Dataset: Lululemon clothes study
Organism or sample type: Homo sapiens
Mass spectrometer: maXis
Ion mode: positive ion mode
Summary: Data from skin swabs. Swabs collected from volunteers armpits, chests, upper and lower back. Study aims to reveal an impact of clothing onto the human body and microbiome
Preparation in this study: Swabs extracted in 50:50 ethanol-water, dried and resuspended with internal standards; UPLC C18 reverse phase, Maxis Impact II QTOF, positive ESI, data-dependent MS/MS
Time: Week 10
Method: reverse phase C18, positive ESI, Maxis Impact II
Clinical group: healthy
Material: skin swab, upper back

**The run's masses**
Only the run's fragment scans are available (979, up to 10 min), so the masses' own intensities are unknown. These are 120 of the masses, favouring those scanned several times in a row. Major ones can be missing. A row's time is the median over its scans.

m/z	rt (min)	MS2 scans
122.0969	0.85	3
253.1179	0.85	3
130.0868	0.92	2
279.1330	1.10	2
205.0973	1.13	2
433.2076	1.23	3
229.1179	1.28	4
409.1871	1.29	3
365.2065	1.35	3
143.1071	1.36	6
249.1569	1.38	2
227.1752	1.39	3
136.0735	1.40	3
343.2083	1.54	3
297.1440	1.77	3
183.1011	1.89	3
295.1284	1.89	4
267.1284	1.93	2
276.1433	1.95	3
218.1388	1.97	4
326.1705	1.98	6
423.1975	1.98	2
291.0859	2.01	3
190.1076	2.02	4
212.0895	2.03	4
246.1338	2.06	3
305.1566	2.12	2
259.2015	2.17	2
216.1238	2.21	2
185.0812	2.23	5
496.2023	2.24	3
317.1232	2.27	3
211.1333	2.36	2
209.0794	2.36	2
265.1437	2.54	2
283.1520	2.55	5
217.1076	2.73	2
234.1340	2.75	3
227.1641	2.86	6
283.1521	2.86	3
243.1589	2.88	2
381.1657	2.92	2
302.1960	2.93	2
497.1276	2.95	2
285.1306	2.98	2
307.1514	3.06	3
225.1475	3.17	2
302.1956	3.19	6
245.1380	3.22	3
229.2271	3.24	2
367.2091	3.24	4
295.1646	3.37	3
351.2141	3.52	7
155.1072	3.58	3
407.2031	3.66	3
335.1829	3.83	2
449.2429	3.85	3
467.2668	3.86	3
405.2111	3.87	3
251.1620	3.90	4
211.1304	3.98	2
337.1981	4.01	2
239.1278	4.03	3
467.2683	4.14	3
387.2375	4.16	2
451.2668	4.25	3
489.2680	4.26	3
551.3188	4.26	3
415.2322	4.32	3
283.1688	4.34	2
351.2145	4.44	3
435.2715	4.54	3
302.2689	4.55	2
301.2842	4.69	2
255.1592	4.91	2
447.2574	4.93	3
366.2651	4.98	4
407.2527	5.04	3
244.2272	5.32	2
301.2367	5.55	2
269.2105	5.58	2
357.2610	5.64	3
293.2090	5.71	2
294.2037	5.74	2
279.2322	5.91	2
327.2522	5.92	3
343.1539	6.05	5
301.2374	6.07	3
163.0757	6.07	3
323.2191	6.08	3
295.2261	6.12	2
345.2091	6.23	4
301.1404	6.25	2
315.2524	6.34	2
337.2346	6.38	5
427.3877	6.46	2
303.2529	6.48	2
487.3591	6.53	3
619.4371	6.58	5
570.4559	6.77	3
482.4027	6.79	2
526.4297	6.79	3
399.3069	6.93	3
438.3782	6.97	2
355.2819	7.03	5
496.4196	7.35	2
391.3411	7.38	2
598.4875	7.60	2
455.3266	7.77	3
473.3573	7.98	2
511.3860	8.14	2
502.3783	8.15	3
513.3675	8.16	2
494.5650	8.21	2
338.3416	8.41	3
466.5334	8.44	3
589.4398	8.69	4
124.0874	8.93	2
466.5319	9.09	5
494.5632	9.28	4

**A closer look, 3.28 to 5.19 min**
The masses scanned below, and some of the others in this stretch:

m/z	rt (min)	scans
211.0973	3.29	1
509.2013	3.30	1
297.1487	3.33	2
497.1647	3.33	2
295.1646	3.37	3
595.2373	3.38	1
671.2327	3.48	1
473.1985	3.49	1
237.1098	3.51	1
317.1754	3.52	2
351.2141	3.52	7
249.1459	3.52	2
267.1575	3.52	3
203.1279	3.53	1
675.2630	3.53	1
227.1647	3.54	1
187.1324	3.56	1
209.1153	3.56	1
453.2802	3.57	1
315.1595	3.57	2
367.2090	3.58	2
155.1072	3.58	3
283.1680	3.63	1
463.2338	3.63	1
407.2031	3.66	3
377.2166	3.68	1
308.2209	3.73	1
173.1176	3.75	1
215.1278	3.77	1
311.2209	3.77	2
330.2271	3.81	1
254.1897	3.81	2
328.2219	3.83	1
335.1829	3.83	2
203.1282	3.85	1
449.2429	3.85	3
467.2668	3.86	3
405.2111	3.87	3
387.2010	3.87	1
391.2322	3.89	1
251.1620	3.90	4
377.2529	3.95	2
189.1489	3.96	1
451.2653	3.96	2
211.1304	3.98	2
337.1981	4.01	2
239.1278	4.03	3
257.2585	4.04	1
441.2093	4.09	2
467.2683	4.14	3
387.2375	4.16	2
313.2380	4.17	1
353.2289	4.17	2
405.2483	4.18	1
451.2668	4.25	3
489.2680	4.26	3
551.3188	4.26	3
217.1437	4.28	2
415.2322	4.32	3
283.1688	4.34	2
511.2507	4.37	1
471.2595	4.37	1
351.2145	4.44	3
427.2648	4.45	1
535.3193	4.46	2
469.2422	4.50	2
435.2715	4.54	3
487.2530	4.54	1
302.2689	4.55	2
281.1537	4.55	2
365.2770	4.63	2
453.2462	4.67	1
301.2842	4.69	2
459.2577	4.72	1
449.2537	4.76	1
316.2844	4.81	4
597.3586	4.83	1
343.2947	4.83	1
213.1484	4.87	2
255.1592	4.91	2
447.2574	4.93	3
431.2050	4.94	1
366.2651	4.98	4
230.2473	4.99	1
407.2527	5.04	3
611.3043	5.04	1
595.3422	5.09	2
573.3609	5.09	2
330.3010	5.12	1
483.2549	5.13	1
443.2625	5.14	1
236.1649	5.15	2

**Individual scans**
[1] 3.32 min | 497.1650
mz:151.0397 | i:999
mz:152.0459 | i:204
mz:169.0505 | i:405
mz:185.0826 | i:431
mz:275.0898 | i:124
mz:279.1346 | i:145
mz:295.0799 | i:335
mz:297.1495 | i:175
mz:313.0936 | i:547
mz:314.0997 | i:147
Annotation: Fragment formulas: 313.0936 C14H17O8+, 151.0397 C8H7O3+. Ion C23H29O12+, likely [M+H]+ of C23H28O12; structure open. Estimated probability 0.95. Class: Tannins.
Candidates for C23H28O12 [M+H]+, with the chance of each: COc1cc(C(=O)OCC2OC(Oc3cc(OC)c(OC)c(OC)c3)C(O)C(O)C2O)ccc1O 0.44 | none of these 0.56

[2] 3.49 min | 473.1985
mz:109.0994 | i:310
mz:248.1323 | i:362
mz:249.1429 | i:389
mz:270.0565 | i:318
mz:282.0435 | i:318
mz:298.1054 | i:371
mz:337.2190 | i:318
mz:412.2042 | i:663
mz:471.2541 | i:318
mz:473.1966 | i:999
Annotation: Ion formula C20H34NaO11+; adduct and structure open. This ion alone may not settle the call. Some main peaks are unassigned, so the spectrum may be mixed.

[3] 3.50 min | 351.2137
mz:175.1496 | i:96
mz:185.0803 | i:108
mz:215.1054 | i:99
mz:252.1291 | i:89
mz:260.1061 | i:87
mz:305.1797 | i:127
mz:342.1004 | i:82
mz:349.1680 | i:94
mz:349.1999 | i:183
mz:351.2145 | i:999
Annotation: Tentative composition C20H31O5+. This scan alone may not settle the call.

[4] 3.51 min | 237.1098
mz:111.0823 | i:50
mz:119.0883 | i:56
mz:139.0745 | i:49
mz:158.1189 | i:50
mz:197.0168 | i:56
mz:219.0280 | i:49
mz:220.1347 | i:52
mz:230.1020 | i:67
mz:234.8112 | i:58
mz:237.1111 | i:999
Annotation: Tentative composition C11H18NaO4+. This ion alone may not settle the call.

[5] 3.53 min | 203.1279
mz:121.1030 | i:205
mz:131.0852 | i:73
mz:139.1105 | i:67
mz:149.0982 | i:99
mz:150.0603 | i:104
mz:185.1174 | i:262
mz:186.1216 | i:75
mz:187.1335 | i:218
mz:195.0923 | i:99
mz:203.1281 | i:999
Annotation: Assigned product ions: 185.1174 C10H17O3+, 121.1030 C9H13+. Ion C10H19O4+, likely [M+H]+ of C10H18O4; structure open.

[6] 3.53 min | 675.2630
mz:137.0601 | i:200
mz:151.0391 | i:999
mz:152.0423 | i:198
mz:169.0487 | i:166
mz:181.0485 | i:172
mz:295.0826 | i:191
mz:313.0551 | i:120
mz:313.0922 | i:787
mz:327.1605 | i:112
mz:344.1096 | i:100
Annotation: Assigned ions: 313.0922 C14H17O8+, 295.0826 C14H15O7+, 151.0391 C8H7O3+, 137.0601 C8H9O2+. [M+H]+ of C34H42O14; a weak lead is COc1cc(CC(CO)C(CO)Cc2ccc(OC3OC(COC(=O)c4ccc(O)c(OC)c4)C(O)C(O)C3O)c(OC)c2)ccc1O or something close to it. Estimated probability 0.52.
Candidates for C34H42O14 [M+H]+, with the chance of each: COc1cc(CC(CO)C(CO)Cc2ccc(OC3OC(COC(=O)c4ccc(O)c(OC)c4)C(O)C(O)C3O)c(OC)c2)ccc1O 0.44 | none of these 0.56

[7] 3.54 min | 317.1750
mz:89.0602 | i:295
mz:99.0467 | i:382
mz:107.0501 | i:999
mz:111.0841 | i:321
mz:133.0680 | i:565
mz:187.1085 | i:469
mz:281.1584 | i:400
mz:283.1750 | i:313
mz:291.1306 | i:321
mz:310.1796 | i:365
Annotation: Tentative composition C19H25O4+. This scan alone may not settle the call. Some main peaks are unassigned, so the spectrum may be mixed.

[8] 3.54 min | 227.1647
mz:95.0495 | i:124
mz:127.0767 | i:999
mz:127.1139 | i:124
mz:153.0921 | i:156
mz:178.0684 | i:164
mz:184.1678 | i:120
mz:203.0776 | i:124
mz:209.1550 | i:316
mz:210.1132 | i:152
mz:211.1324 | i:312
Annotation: Peaks explained: 211.1324 C12H19O3+, 209.1550 C13H21O2+, 153.0921 C9H13O2+, 127.0767 C7H11O2+, 95.0495 C6H7O+. Tentative composition C13H23O3+. Estimated probability 0.79.

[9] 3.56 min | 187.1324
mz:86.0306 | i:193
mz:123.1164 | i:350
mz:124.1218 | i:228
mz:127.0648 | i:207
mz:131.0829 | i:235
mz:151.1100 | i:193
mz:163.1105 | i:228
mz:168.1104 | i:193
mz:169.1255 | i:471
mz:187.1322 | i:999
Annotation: Assigned ions: 151.1100 C10H15O+, 123.1164 C9H15+. Tentative composition C10H19O3+.

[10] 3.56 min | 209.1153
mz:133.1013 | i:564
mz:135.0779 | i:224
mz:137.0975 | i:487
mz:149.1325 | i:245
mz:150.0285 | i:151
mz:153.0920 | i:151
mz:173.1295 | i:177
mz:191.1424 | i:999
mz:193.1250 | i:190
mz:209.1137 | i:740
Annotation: No annotation.

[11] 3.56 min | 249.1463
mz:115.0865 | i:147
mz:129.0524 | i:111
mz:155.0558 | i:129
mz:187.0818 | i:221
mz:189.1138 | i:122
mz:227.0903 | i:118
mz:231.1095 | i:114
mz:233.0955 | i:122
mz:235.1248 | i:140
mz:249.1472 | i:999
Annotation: Tentative composition C13H22NaO3+. This ion alone may not settle the call.

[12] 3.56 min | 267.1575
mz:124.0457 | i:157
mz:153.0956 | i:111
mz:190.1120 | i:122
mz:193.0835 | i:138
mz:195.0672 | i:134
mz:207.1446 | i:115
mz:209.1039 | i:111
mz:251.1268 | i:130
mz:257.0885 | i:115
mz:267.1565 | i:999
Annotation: Ion formula C15H23O4+; adduct and structure open. This scan alone may not settle the call.

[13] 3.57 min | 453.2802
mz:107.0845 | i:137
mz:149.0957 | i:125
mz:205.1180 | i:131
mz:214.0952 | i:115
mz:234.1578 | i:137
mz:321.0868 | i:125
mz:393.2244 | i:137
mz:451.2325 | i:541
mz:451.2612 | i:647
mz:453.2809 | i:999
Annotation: Not annotated.

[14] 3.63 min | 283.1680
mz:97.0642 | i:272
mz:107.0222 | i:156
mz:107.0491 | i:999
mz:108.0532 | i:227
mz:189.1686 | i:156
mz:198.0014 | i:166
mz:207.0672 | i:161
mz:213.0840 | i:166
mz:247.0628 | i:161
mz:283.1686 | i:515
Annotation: Tentative composition C19H23O2+. This scan alone may not settle the call. Some main peaks are unassigned, so the spectrum may be mixed.

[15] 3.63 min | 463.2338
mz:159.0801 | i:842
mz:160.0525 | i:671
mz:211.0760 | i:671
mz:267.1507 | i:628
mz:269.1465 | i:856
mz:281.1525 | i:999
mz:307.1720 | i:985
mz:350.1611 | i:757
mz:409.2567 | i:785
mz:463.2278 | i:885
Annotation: Tentative composition C25H35O8+. This scan alone may not settle the call. Some main peaks are unassigned, so the spectrum may be mixed.

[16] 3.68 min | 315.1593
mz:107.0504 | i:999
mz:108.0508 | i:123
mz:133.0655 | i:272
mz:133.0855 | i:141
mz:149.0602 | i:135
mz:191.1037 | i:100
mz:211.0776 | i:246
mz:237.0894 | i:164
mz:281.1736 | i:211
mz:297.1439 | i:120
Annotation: Assigned ions: 211.0776 C14H11O2+, 133.0655 C9H9O+, 107.0504 C7H7O+. Ion C19H23O4+, likely [M+H]+ of C19H22O4; structure open. Estimated probability 0.76.

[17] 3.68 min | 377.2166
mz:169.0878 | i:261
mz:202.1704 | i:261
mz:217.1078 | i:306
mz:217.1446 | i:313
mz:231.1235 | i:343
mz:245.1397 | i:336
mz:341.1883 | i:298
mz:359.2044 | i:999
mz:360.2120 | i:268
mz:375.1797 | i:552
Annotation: Mass differences fit H2O to 359.2044.

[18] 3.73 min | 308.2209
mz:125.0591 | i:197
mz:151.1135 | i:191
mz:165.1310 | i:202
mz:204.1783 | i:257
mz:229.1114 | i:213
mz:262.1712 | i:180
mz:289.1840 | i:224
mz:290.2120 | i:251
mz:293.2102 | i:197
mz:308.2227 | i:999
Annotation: Tentative composition C18H30NO3+. This scan alone may not settle the call. Some main peaks are unassigned, so the spectrum may be mixed.

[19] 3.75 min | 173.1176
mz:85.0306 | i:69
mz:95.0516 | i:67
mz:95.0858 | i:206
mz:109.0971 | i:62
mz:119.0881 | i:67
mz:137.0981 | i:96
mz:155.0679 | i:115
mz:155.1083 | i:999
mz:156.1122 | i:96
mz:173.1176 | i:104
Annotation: Ion C9H17O3+, likely [M+H]+ of C9H16O3; structure open. This scan alone may not settle the call. Estimated probability 0.92.
Candidates for C9H16O3 [M+H]+, with the chance of each: Hexacyclonate, O=C(O)CC1(CO)CCCCC1 0.22 | 6-(2-hydroxybutyl)oxan-2-one, CCC(O)CC1CCCC(=O)O1 0.08 | FA 9:1+1O, O=CCCCCCCCC(=O)O 0.07 | 8-oxo-nonanoic acid, CC(=O)CCCCCCC(=O)O 0.06 | none of these 0.57

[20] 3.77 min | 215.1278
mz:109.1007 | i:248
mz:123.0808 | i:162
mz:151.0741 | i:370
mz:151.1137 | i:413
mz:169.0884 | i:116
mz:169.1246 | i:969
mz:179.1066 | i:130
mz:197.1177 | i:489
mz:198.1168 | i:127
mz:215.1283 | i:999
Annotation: Fragments: 197.1177 C11H17O3+, 151.1137 C10H15O+. Ion C11H19O4+, likely [M+H]+ of C11H18O4; structure open. Estimated probability 0.77.

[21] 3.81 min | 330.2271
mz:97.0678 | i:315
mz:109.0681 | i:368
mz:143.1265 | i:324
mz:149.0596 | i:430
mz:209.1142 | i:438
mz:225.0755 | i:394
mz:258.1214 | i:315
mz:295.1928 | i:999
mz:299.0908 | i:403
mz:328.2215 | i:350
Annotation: Fragments: 295.1928 C17H27O4+, 149.0596 C9H9O2+. Tentative composition C17H32NO5+. Some main peaks are unassigned, so the spectrum may be mixed.

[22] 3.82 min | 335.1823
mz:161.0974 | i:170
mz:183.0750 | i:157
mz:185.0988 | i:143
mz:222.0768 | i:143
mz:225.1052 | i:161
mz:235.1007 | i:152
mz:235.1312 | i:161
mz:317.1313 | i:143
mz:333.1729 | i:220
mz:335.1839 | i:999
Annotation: Tentative composition C17H28NaO5+. This ion alone may not settle the call.

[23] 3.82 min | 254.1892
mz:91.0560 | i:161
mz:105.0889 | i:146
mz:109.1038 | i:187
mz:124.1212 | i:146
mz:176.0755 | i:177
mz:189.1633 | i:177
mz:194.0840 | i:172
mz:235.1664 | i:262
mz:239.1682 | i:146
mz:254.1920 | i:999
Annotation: Tentative composition C18H24N+. This scan alone may not settle the call. Some main peaks are unassigned, so the spectrum may be mixed.

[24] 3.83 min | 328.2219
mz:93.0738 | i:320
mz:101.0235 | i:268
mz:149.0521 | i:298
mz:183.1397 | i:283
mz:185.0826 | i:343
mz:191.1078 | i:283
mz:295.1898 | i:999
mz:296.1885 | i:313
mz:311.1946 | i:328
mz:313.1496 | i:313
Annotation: Tentative formulas, best first: C16H30N3O4+, score 0.70. If right, neutral C16H29N3O4, [M+H]+. If C16H30N3O4+: assigned ions: 311.1946 C16H27N2O4+, 185.0826 C9H13O4+, 183.1397 C11H19O2+, 101.0235 C4H5O3+. Mass differences fit NH3 to 311.1946.

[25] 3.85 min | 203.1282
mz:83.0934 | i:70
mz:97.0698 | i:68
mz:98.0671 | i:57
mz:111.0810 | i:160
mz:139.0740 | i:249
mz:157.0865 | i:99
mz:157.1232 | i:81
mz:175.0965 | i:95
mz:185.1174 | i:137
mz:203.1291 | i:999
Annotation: Fragments: 185.1174 C10H17O3+, 157.0865 C8H13O3+, 139.0740 C8H11O2+, 111.0810 C7H11O+. Ion C10H19O4+, likely [M+H]+ of C10H18O4; structure open. Estimated probability 0.93.
Candidates for C10H18O4 [M+H]+, with the chance of each: 8-ethoxy-8-oxooctanoic acid, CCOC(=O)CCCCCCC(=O)O 0.15 | none of these 0.85

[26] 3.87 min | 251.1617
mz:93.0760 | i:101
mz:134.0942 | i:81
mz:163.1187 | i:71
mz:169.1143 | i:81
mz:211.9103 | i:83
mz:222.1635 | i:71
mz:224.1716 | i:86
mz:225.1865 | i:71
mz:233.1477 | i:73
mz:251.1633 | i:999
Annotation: Tentative composition C15H23O3+. This scan alone may not settle the call.

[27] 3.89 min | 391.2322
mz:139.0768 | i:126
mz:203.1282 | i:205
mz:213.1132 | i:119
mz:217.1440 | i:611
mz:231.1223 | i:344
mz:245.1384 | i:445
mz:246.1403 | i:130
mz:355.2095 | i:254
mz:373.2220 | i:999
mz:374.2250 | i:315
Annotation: [M+H]+ of C20H32F2O5; best candidate, uncertain: Lubiprostone, CCCCC(F)(F)C1(O)CCC2C(CC(=O)C2CCCCCCC(=O)O)O1. This scan alone may not settle the call. Estimated probability 0.51.
Candidates for C20H32F2O5 [M+H]+, with the chance of each: Lubiprostone, CCCCC(F)(F)C1(O)CCC2C(CC(=O)C2CCCCCCC(=O)O)O1 0.51 | none of these 0.49

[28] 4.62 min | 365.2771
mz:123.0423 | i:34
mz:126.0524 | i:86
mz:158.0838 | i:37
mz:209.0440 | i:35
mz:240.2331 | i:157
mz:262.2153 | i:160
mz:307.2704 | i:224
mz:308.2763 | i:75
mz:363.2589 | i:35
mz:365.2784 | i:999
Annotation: Assigned ions: 307.2704 C17H36N2NaO+, 240.2331 C15H30NO+. [M+Na]+ of C19H38N2O3: Lauramidopropyl betaine, CCCCCCCCCCCC(=O)NCCC[N+](C)(C)CC(=O)[O-], or an isomer much like it. Estimated probability 1.00.

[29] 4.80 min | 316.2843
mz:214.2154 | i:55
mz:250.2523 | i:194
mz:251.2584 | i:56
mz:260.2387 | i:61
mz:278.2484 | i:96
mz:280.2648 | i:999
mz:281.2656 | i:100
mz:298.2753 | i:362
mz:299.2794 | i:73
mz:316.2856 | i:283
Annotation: Assigned ions: 298.2753 C18H36NO2+, 280.2648 C18H34NO+. Ion formula C18H38NO3+; adduct and structure open. Estimated probability 0.97.

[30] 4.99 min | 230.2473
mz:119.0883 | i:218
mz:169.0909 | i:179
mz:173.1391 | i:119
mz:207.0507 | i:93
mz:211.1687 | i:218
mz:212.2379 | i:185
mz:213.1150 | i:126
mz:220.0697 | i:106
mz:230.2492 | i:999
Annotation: Tentative composition C14H32NO+. This scan alone may not settle the call.

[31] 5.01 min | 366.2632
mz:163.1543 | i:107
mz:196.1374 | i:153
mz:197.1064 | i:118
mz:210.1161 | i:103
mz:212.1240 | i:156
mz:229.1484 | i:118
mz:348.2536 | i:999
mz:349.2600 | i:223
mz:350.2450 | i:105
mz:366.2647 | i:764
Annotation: Tentative composition C21H36NO4+. Estimated probability 0.54.

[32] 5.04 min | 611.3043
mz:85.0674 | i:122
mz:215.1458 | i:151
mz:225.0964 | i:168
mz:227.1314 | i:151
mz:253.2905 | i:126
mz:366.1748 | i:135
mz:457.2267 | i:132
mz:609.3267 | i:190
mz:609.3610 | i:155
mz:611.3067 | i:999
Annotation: Ion formula C29H48NaO12+; adduct and structure open. This ion alone may not settle the call.

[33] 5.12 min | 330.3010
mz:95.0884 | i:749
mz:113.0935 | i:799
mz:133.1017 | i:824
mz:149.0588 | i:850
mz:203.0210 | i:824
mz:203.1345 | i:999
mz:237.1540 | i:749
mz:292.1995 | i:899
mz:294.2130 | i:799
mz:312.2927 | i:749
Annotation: Tentative composition C19H40NO3+. This scan alone may not settle the call. Some main peaks are unassigned, so the spectrum may be mixed.

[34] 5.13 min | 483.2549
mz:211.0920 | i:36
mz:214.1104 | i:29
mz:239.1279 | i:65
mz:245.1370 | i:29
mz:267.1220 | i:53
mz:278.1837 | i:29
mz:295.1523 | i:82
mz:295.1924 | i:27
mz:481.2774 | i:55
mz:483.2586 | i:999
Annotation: Tentative composition C23H40NaO9+. This ion alone may not settle the call.

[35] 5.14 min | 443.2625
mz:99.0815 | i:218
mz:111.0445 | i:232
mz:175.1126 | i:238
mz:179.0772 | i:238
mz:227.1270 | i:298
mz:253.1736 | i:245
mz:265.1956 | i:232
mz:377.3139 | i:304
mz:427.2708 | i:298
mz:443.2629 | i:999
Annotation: Tentative composition C23H39O8+. This ion alone may not settle the call.

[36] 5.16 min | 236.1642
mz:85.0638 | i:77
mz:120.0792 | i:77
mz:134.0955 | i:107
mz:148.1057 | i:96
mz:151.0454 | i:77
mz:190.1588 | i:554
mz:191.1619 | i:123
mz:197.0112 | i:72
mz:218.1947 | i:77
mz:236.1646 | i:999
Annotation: Assigned ions: 190.1588 C13H20N+, 134.0955 C9H12N+. Ion C14H22NO2+, likely [M+H]+ of C14H21NO2; structure open. Estimated probability 0.83. Class: Carboxylic acids and derivatives.
Candidates for C14H21NO2 [M+H]+, with the chance of each: 2-(pentylamino)-3-phenylpropanoic acid, CCCCCNC(Cc1ccccc1)C(=O)O 0.46 | none of these 0.54

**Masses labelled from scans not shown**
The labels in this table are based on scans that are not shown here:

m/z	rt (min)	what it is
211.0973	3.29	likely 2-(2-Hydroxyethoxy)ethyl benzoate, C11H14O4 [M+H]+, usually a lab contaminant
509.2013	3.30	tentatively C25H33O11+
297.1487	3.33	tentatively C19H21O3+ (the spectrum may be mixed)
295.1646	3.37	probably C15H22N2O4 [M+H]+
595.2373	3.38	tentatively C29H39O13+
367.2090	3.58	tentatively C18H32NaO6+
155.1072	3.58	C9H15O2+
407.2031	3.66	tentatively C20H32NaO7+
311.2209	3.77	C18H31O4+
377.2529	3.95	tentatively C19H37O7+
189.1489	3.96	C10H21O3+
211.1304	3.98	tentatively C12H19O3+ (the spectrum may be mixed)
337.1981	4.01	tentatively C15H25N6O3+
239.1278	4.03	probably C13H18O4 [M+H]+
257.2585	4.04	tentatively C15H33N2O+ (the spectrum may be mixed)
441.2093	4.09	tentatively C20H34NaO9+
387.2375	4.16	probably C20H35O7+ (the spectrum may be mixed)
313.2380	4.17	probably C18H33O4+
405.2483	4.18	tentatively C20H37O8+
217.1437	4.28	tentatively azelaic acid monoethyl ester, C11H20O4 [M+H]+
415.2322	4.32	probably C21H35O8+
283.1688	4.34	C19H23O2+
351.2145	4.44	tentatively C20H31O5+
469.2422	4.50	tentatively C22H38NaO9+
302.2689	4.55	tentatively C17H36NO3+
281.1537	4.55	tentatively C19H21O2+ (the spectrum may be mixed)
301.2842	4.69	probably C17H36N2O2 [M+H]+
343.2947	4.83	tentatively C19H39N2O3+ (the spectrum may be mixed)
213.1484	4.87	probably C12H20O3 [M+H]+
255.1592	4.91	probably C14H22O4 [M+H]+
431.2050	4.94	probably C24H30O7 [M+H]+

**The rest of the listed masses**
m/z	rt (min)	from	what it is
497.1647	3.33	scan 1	probably C23H28O12 [M+H]+
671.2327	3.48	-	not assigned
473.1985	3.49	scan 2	probably C20H34NaO11+ (the spectrum may be mixed)
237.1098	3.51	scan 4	tentatively C11H18NaO4+
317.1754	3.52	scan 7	tentatively C19H25O4+ (the spectrum may be mixed)
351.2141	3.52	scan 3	tentatively C20H31O5+
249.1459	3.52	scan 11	tentatively C13H22NaO3+
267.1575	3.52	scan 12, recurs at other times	probably C15H23O4+ (perhaps background, or a peak's tail)
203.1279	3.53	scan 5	probably C10H18O4 [M+H]+
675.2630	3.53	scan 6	tentatively COc1cc(CC(CO)C(CO)Cc2ccc(OC3OC(COC(=O)c4ccc(O)c(OC)c4)C(O)C(O)C3O)c(OC)c2)ccc1O or an isomer, C34H42O14 [M+H]+
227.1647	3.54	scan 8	tentatively C13H23O3+
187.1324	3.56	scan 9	tentatively C10H19O3+
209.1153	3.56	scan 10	not assigned
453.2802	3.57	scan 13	not assigned
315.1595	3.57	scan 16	probably C19H22O4 [M+H]+
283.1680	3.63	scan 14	tentatively C19H23O2+ (the spectrum may be mixed)
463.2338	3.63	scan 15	tentatively C25H35O8+ (the spectrum may be mixed)
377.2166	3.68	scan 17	not assigned
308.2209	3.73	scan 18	tentatively C18H30NO3+ (the spectrum may be mixed)
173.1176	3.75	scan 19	probably C9H16O3 [M+H]+
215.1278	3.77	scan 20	probably C11H18O4 [M+H]+
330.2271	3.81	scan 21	tentatively C17H32NO5+ (the spectrum may be mixed)
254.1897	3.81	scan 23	tentatively C18H24N+ (the spectrum may be mixed)
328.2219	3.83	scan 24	not assigned
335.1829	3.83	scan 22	tentatively C17H28NaO5+
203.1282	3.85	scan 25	probably C10H18O4 [M+H]+
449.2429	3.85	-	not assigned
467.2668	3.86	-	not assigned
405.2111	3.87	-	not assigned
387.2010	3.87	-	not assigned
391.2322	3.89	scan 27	tentatively Lubiprostone, C20H32F2O5 [M+H]+
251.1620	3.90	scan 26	tentatively C15H23O3+
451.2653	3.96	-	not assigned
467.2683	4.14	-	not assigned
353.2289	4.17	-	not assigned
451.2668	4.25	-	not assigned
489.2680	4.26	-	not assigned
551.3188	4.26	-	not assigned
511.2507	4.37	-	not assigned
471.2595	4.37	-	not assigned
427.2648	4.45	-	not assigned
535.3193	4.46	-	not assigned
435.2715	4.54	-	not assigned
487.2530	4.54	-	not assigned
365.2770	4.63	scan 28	Lauramidopropyl betaine or an isomer, C19H38N2O3 [M+Na]+, usually a lab contaminant
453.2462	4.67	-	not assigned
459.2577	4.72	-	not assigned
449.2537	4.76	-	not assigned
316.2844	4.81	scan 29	C18H38NO3+
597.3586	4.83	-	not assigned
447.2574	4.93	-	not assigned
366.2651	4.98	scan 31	tentatively C21H36NO4+
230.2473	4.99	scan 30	tentatively C14H32NO+
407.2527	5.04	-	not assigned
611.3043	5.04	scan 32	probably C29H48NaO12+
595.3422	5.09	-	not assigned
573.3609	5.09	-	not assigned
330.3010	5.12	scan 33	tentatively C19H40NO3+ (the spectrum may be mixed)
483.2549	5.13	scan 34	tentatively C23H40NaO9+
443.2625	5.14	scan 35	tentatively C23H39O8+
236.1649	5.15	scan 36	probably C14H21NO2 [M+H]+